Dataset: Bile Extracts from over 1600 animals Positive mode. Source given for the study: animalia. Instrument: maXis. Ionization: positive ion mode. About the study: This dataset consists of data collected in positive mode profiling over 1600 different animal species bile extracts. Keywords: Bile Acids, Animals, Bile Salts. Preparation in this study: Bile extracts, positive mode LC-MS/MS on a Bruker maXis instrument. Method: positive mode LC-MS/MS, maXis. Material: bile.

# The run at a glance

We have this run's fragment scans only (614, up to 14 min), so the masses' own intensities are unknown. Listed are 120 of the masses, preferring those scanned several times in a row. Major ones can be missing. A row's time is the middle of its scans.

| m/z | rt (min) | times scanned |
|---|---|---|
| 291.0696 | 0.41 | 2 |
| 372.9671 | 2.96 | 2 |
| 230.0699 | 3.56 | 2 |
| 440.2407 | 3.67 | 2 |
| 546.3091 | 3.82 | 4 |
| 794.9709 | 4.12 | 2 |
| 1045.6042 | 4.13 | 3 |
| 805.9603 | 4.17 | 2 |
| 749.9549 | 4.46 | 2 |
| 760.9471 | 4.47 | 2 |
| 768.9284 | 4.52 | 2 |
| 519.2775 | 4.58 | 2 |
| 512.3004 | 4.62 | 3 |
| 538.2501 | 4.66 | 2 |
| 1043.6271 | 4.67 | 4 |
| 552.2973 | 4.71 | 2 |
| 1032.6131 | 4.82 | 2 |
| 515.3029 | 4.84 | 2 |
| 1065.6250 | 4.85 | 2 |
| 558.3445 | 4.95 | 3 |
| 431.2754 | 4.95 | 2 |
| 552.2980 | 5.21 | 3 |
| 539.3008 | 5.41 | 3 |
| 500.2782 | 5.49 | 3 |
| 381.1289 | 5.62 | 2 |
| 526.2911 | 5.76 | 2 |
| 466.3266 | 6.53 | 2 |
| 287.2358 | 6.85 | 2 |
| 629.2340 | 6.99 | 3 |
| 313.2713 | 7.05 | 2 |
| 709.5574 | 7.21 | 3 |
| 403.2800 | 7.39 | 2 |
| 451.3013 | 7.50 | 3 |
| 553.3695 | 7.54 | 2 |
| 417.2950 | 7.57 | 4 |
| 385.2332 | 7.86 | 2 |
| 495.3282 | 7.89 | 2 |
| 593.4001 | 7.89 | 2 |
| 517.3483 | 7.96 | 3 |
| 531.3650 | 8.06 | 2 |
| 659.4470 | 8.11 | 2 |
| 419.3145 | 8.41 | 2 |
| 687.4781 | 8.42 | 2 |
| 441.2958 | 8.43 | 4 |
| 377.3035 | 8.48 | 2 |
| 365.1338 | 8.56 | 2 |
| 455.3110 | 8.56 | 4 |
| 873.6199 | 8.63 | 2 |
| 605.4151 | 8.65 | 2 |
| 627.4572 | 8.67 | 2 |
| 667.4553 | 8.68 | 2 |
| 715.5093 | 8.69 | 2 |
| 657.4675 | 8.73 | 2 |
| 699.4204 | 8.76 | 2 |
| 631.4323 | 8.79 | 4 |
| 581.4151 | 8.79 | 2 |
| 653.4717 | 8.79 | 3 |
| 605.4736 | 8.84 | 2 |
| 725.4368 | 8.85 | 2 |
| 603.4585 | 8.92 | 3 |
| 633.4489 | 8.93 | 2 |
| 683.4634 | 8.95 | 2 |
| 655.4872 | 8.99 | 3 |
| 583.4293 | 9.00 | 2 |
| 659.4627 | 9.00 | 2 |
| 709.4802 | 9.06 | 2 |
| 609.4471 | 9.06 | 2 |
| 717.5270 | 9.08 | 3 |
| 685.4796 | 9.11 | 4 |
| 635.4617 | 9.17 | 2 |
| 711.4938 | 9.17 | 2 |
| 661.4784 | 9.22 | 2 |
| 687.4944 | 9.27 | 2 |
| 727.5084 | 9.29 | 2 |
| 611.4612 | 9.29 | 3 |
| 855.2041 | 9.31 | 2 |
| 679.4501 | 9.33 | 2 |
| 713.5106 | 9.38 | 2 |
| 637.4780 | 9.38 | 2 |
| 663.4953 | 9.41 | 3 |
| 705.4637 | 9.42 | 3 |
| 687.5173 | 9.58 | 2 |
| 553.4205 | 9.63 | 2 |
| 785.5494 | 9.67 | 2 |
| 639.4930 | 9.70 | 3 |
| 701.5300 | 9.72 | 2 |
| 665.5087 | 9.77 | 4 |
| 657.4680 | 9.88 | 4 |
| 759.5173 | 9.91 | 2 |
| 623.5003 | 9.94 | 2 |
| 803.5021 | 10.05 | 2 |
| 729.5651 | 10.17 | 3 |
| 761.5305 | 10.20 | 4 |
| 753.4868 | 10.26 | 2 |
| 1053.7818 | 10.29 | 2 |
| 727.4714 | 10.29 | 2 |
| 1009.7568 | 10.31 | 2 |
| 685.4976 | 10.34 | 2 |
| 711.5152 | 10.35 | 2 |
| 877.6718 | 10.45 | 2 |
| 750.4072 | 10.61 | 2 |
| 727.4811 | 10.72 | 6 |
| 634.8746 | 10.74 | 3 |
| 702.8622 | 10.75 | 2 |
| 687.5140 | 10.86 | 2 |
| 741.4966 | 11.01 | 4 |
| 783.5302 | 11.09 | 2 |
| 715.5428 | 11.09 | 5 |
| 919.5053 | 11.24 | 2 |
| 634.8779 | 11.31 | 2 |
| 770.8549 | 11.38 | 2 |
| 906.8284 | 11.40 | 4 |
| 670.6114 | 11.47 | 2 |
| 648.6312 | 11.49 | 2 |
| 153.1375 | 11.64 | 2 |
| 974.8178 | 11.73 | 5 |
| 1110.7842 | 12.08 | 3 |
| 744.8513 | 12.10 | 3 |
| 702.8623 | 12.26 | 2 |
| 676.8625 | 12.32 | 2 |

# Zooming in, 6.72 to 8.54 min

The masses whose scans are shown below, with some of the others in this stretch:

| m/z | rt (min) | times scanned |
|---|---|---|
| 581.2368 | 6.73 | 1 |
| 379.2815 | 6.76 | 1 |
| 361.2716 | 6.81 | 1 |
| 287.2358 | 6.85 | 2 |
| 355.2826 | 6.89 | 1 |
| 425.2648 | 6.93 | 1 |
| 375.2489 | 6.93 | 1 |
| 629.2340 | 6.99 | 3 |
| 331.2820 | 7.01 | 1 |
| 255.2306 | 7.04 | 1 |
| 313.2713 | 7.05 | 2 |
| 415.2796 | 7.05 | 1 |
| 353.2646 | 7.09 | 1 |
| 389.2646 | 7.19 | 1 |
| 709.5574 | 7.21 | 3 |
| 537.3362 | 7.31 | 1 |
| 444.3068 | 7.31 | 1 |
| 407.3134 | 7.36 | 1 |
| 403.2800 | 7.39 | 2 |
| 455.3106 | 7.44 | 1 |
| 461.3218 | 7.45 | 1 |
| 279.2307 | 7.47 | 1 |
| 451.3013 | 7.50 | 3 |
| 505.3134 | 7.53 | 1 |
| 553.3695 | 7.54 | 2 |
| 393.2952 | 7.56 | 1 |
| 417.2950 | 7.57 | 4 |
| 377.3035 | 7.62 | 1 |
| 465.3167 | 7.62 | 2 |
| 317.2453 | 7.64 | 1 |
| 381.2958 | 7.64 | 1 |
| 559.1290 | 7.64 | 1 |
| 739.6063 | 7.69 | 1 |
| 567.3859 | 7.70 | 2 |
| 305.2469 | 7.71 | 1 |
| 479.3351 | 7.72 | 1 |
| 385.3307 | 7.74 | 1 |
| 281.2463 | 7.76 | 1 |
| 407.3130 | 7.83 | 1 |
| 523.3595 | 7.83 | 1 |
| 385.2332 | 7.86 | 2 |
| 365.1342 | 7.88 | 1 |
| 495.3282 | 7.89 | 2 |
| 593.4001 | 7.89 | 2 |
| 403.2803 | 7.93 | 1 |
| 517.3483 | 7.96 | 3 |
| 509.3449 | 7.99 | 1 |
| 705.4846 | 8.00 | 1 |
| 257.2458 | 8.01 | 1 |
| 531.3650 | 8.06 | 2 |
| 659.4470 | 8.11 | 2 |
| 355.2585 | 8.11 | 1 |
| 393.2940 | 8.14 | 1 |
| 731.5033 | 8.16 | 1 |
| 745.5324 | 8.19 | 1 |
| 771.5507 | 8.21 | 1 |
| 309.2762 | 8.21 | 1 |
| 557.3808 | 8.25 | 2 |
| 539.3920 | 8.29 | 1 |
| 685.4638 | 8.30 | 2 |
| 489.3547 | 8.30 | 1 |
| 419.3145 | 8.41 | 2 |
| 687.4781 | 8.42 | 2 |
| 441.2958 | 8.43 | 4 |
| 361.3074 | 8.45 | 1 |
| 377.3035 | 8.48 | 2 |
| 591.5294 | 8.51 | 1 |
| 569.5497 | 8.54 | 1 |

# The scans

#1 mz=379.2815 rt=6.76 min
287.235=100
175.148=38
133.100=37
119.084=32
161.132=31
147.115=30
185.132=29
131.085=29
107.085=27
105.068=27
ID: Likely the lipid MG 20:4 (C23H38O4, [M+H]+). Confidence 0.85.
Annotated peaks:
  m/z 107.085 C8H11+
  m/z 131.085 C10H11+
  m/z 161.132 C12H17+
  m/z 175.148 C13H19+
  m/z 185.132 C14H17+
  m/z 287.235 C20H31O+ (C3H8O3 lost)

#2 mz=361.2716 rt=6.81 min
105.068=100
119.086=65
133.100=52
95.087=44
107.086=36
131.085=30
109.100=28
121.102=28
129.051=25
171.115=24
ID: Elutes with scan 1, and together they fit one molecule, C23H38O4, as [M+H]+ there and [M+H-H2O]+ here. From this scan alone: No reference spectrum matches. Formula: undetermined. Low-mass fragments fit 133.100 C10H13+, 131.085 C10H11+, 107.086 C8H11+.

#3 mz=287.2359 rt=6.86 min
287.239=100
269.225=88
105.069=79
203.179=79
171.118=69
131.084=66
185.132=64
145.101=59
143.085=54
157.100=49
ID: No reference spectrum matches. Tentative formulas, best first: C20H31O+ 0.93. Under C20H31O+: assigned product ions: 269.225 C20H29+, 203.179 C15H23+, 185.132 C14H17+, 157.100 C12H13+, 145.101 C11H13+, 143.085 C11H11+, 105.069 C8H9+. Precursor loses H2O to 269.225.

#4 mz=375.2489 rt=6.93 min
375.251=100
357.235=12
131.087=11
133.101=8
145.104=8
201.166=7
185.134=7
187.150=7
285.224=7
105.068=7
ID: Ion formula probably C21H36NaO4+.

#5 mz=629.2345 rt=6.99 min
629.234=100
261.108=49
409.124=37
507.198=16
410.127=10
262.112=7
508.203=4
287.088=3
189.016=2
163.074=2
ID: Ion formula probably C34H38NaO10+. Confidence 0.65.
Annotated peaks:
  m/z 163.074 C10H11O2+
  m/z 189.016 C8H6NaO4+
  m/z 261.108 C13H18NaO4+
  m/z 287.088 C14H16NaO5+
  m/z 409.124 C21H22NaO7+
  m/z 629.234 precursor

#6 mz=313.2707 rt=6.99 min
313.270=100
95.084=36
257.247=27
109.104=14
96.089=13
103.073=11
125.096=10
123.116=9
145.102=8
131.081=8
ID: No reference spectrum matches. Formula: undetermined.

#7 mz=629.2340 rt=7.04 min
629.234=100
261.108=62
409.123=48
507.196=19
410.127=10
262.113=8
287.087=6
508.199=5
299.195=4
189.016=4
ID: Ion C34H38NaO10+, likely [M+Na]+ of C34H38O10; structure open. Confidence 0.78.
Annotated peaks:
  m/z 189.016 C8H6NaO4+
  m/z 261.108 C13H18NaO4+
  m/z 287.087 C14H16NaO5+
  m/z 409.123 C21H22NaO7+
  m/z 507.196 C27H32NaO8+
  m/z 629.234 precursor

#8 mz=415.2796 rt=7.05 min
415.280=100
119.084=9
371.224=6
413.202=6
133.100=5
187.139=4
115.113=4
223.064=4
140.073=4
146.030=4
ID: Ion formula probably C24H40NaO4+. Another ion of the same compound would help confirm this.

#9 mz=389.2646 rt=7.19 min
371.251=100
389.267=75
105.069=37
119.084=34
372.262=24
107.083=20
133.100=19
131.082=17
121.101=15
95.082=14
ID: Ion formula probably C22H38NaO4+. Confidence 0.54.
Annotated peaks:
  m/z 105.069 C8H9+
  m/z 121.101 C9H13+
  m/z 133.100 C10H13+
  m/z 372.262 C22H37NaO3+•
  m/z 389.267 precursor

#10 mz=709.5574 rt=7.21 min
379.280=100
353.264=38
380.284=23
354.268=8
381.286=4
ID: Ion formula probably C39H79N2NaO5P+. Another ion of the same compound would help confirm this.

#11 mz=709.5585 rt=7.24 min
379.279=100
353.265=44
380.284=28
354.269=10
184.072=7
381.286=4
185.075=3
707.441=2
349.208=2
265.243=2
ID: Ion formula probably C39H79N2NaO5P+. Another ion of the same compound would help confirm this.

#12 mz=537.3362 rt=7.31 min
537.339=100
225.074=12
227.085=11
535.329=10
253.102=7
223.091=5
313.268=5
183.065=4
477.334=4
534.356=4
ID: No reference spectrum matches. Formula: undetermined.

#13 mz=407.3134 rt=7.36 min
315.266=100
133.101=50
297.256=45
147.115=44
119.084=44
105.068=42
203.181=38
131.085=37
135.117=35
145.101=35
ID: The ion is C25H43O4+. Confidence 0.98.
Annotated peaks:
  m/z 119.084 C9H11+
  m/z 131.085 C10H11+
  m/z 133.101 C10H13+
  m/z 135.117 C10H15+
  m/z 145.101 C11H13+
  m/z 147.115 C11H15+
  m/z 297.256 C22H33+
  m/z 315.266 C22H35O+ (C3H8O3 lost)

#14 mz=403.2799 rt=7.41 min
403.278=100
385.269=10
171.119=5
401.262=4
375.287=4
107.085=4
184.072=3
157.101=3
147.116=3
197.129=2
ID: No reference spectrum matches. Formula: undetermined. Precursor loses H2O to 385.269. Low-mass fragments fit 157.101 C12H13+, 147.116 C11H15+, 107.085 C8H11+.

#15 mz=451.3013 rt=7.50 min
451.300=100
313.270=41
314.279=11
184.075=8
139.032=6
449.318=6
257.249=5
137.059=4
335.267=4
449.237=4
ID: Ion formula probably C24H44NaO6+.

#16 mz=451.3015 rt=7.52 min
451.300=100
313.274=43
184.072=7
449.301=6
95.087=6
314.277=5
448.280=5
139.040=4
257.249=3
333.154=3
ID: Ion formula probably C24H44NaO6+. Confidence 0.52.
Annotated peaks:
  m/z 313.274 C19H37O3+
  m/z 451.300 precursor

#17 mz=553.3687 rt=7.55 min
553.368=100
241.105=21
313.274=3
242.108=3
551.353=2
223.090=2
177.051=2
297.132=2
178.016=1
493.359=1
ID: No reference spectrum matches. Formula: undetermined.

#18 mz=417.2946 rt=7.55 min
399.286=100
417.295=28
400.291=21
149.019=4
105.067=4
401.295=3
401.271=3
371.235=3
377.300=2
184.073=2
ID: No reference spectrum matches. Tentative formulas, best first: C21H41N2O6+ 0.91. Top candidate: [M+H]+ of C21H40N2O6. Under C21H41N2O6+: peaks explained: 399.286 C21H39N2O5+, 149.019 C3H5N2O5+. Precursor loses H2O to 399.286.

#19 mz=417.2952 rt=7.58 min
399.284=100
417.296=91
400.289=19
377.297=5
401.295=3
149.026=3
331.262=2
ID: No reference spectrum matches. Tentative formulas, best first: C21H41N2O6+ 0.41. Precursor loses H2O to 399.284.

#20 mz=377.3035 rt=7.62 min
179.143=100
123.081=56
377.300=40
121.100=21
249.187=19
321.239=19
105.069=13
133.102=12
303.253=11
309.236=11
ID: The ion is C24H41O3+. Confidence 0.97.
Annotated peaks:
  m/z 105.069 C8H9+
  m/z 121.100 C9H13+
  m/z 123.081 C8H11O+
  m/z 133.102 C10H13+
  m/z 179.143 C12H19O+
  m/z 377.300 precursor

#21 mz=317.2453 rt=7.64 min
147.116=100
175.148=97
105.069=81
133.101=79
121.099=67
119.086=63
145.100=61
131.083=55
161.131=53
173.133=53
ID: Ion formula probably C21H33O2+. Confidence 0.80.
Annotated peaks:
  m/z 105.069 C8H9+
  m/z 133.101 C10H13+
  m/z 145.100 C11H13+
  m/z 147.116 C11H15+
  m/z 161.131 C12H17+
  m/z 173.133 C13H17+
  m/z 175.148 C13H19+

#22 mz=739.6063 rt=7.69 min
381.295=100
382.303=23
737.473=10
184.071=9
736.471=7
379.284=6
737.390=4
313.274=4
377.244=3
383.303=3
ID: The ion is C42H84NaO8+. Confidence 0.96.
Annotated peaks:
  m/z 379.284 C23H39O4+
  m/z 381.295 C21H42NaO4+

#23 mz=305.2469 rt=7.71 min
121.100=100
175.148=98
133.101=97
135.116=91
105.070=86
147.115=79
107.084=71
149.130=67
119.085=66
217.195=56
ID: The ion is C20H33O2+. Confidence 0.99.
Annotated peaks:
  m/z 105.070 C8H9+
  m/z 119.085 C9H11+
  m/z 121.100 C9H13+
  m/z 133.101 C10H13+
  m/z 135.116 C10H15+
  m/z 175.148 C13H19+
  m/z 217.195 C16H25+ (C4H8O2 lost)

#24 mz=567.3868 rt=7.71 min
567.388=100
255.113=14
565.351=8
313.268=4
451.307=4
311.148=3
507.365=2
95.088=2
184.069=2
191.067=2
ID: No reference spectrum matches. Formula: undetermined. Precursor loses C2H4O2 to 507.365.

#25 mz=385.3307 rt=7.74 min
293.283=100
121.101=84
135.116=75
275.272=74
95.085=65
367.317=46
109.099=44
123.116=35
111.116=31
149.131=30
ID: A weak lead: MG 20:1, C23H44O4, [M+H]+. Confidence 0.56.
Annotated peaks:
  m/z 95.085 C7H11+
  m/z 111.116 C8H15+
  m/z 121.101 C9H13+
  m/z 123.116 C9H15+
  m/z 135.116 C10H15+
  m/z 149.131 C11H17+
  m/z 275.272 C20H35+
  m/z 293.283 C20H37O+ (C3H8O3 lost)

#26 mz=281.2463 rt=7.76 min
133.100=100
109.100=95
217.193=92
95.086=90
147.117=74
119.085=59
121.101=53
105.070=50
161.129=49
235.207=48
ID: The ion is C18H33O2+. Confidence 1.00. Class: Fatty Acyls.
Annotated peaks:
  m/z 95.086 C7H11+
  m/z 105.070 C8H9+
  m/z 109.100 C8H13+
  m/z 119.085 C9H11+
  m/z 121.101 C9H13+
  m/z 133.100 C10H13+
  m/z 147.117 C11H15+

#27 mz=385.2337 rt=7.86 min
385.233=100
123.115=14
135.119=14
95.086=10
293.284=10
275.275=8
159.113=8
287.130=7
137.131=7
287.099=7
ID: Ion formula probably C22H34NaO4+.

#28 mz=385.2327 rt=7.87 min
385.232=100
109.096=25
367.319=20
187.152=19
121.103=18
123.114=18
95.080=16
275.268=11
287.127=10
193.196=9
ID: Ion formula probably C22H34NaO4+.

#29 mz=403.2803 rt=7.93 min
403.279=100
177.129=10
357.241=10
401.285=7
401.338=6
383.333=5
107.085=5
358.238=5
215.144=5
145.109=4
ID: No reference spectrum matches. Formula: undetermined. Low-mass fragments fit 107.085 C8H11+.

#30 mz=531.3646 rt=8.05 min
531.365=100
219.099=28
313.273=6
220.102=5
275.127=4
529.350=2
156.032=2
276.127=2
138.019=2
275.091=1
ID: Ion formula probably C30H52NaO6+. Confidence 0.52.
Annotated peaks:
  m/z 219.099 C11H16NaO3+
  m/z 275.127 C16H19O4+
  m/z 313.273 C19H37O3+
  m/z 531.365 precursor

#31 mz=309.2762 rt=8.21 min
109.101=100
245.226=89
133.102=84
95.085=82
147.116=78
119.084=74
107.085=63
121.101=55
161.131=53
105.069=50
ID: Ion C20H37O2+, likely [M+H]+ of C20H36O2; structure open. Confidence 0.92. Class: Fatty Acyls.
Annotated peaks:
  m/z 95.085 C7H11+
  m/z 105.069 C8H9+
  m/z 107.085 C8H11+
  m/z 109.101 C8H13+
  m/z 121.101 C9H13+
  m/z 147.116 C11H15+
  m/z 161.131 C12H17+
  m/z 245.226 C18H29+

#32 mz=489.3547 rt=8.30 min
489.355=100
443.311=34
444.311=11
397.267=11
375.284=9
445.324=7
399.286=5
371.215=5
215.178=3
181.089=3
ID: Ion formula probably C28H50NaO5+. A better scan would help confirm this. Confidence 0.57.
Annotated peaks:
  m/z 215.178 C16H23+
  m/z 375.284 C22H40NaO3+
  m/z 443.311 C26H44NaO4+ (C2H6O lost)
  m/z 489.355 precursor

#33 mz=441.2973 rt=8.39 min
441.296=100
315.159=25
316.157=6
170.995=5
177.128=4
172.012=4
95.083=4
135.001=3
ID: The ion is C26H42NaO4+. A better scan would help confirm this.

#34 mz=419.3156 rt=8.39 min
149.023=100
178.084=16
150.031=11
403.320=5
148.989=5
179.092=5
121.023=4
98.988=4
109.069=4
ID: Ion formula probably C26H43O4+. Confidence 0.83. Class: Benzene and substituted derivatives. A better scan would help confirm this.
Annotated peaks:
  m/z 149.023 C8H5O3+
  m/z 150.031 C8H6O3+•
Ranked candidates for C26H42O4 [M+H]+:
  Diisononyl phthalate, CC(C)CCCCCCOC(=O)c1ccccc1C(=O)OCCCCCCC(C)C, p=0.13
  Octyl decyl phthalate, CCCCCCCCCCOC(=O)c1ccccc1C(=O)OCCCCCCCC, p=0.03
  none of these, p=0.84

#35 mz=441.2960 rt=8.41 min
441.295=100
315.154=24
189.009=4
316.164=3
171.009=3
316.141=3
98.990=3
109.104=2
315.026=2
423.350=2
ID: The ion is C26H42NaO4+. A better scan would help confirm this.

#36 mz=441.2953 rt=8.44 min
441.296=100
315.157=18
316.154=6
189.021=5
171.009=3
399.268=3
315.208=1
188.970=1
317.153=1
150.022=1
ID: The ion is C26H42NaO4+. A better scan would help confirm this.

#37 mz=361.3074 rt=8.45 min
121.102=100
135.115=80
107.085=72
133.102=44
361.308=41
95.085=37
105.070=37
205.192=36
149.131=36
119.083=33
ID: Ion formula probably C24H41O2+.

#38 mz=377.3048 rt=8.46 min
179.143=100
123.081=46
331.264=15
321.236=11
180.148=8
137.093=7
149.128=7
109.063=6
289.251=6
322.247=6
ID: Ion C24H41O3+, likely [M+H]+ of C24H40O3; structure open. A better scan would help confirm this. Confidence 0.76.
Annotated peaks:
  m/z 109.063 C7H9O+
  m/z 123.081 C8H11O+
  m/z 179.143 C12H19O+
  m/z 289.251 C20H33O+ (C4H8O2 lost)
Ranked candidates for C24H40O3 [M+H]+:
  CCCCCc1oc(C=CCCCCCCCCCCC(=O)O)c(C)c1C (in silico), p=0.10
  none of these, p=0.90

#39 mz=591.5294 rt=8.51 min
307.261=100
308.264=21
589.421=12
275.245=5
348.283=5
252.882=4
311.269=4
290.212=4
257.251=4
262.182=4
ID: Ion formula probably C36H72NaO4+. Confidence 0.55.
Annotated peaks:
  m/z 307.261 C20H35O2+

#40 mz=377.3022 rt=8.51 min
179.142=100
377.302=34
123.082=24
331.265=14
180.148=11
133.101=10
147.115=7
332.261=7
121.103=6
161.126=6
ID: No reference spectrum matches. Formula: undetermined. Low-mass fragments fit 133.101 C10H13+.

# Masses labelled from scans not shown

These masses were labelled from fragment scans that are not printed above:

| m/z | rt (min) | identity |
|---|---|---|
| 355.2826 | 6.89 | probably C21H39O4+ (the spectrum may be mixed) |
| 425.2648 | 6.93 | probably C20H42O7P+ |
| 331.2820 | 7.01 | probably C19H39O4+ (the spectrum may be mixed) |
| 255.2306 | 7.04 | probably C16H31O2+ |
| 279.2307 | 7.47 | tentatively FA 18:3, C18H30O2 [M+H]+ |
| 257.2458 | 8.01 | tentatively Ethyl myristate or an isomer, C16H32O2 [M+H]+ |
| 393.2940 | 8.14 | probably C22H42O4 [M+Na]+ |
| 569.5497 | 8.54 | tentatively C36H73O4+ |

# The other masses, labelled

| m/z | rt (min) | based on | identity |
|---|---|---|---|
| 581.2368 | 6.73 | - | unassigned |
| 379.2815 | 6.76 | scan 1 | likely MG 20:4, C23H38O4 [M+H]+ |
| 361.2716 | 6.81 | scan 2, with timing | probably [M+H-H2O]+ of the molecule that gives 379.2815 (likely MG 20:4) |
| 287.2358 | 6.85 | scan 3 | unassigned |
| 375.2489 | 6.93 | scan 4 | tentatively C21H36NaO4+ |
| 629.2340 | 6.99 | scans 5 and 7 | probably C34H38O10 [M+Na]+ |
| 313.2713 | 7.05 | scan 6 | unassigned |
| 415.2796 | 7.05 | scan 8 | tentatively C24H40NaO4+ |
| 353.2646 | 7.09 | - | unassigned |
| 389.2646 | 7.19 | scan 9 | tentatively C22H38NaO4+ |
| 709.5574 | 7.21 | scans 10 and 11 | tentatively C39H79N2NaO5P+ |
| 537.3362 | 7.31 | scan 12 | unassigned |
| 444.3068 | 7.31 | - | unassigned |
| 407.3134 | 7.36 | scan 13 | C25H43O4+ |
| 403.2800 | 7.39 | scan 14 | unassigned |
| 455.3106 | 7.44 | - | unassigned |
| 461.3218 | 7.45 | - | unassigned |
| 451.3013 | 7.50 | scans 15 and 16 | tentatively C24H44NaO6+ |
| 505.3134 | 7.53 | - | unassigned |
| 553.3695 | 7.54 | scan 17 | unassigned |
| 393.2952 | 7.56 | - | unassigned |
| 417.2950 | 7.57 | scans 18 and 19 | unassigned |
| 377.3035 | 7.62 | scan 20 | C24H41O3+ |
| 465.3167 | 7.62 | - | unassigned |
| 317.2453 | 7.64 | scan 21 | tentatively C21H33O2+ |
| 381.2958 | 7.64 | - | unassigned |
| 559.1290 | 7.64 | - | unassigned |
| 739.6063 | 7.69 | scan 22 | C42H84NaO8+ |
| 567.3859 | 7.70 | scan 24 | unassigned |
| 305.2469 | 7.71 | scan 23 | C20H33O2+ |
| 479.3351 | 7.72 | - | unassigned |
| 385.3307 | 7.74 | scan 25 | tentatively MG 20:1, C23H44O4 [M+H]+ |
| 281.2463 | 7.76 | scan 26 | C18H33O2+ |
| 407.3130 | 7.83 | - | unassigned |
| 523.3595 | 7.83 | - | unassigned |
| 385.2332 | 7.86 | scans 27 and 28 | tentatively C22H34NaO4+ |
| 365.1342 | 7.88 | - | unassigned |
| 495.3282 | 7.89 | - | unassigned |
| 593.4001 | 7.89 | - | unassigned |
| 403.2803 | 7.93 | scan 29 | unassigned |
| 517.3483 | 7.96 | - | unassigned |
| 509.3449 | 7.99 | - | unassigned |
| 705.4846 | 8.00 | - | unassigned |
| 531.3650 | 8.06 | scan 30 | tentatively C30H52NaO6+ |
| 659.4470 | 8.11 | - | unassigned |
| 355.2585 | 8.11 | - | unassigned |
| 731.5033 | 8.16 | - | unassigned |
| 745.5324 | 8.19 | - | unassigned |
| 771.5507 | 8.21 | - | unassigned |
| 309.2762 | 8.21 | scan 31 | probably C20H36O2 [M+H]+ |
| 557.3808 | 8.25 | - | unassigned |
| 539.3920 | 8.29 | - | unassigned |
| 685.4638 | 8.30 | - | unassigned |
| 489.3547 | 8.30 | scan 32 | tentatively C28H50NaO5+ |
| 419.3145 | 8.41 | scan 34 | tentatively C26H43O4+ |
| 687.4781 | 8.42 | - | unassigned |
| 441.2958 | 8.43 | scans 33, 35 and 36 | probably C26H42NaO4+ |
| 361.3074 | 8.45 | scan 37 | tentatively C24H41O2+ |
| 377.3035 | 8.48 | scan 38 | probably C24H40O3 [M+H]+ |
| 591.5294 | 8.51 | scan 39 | tentatively C36H72NaO4+ |

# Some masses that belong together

- At 6.76 min, 2 masses probably come from one molecule, likely MG 20:4 (C23H38O4): 379.2815 [M+H]+ and 361.2716 [M+H-H2O]+.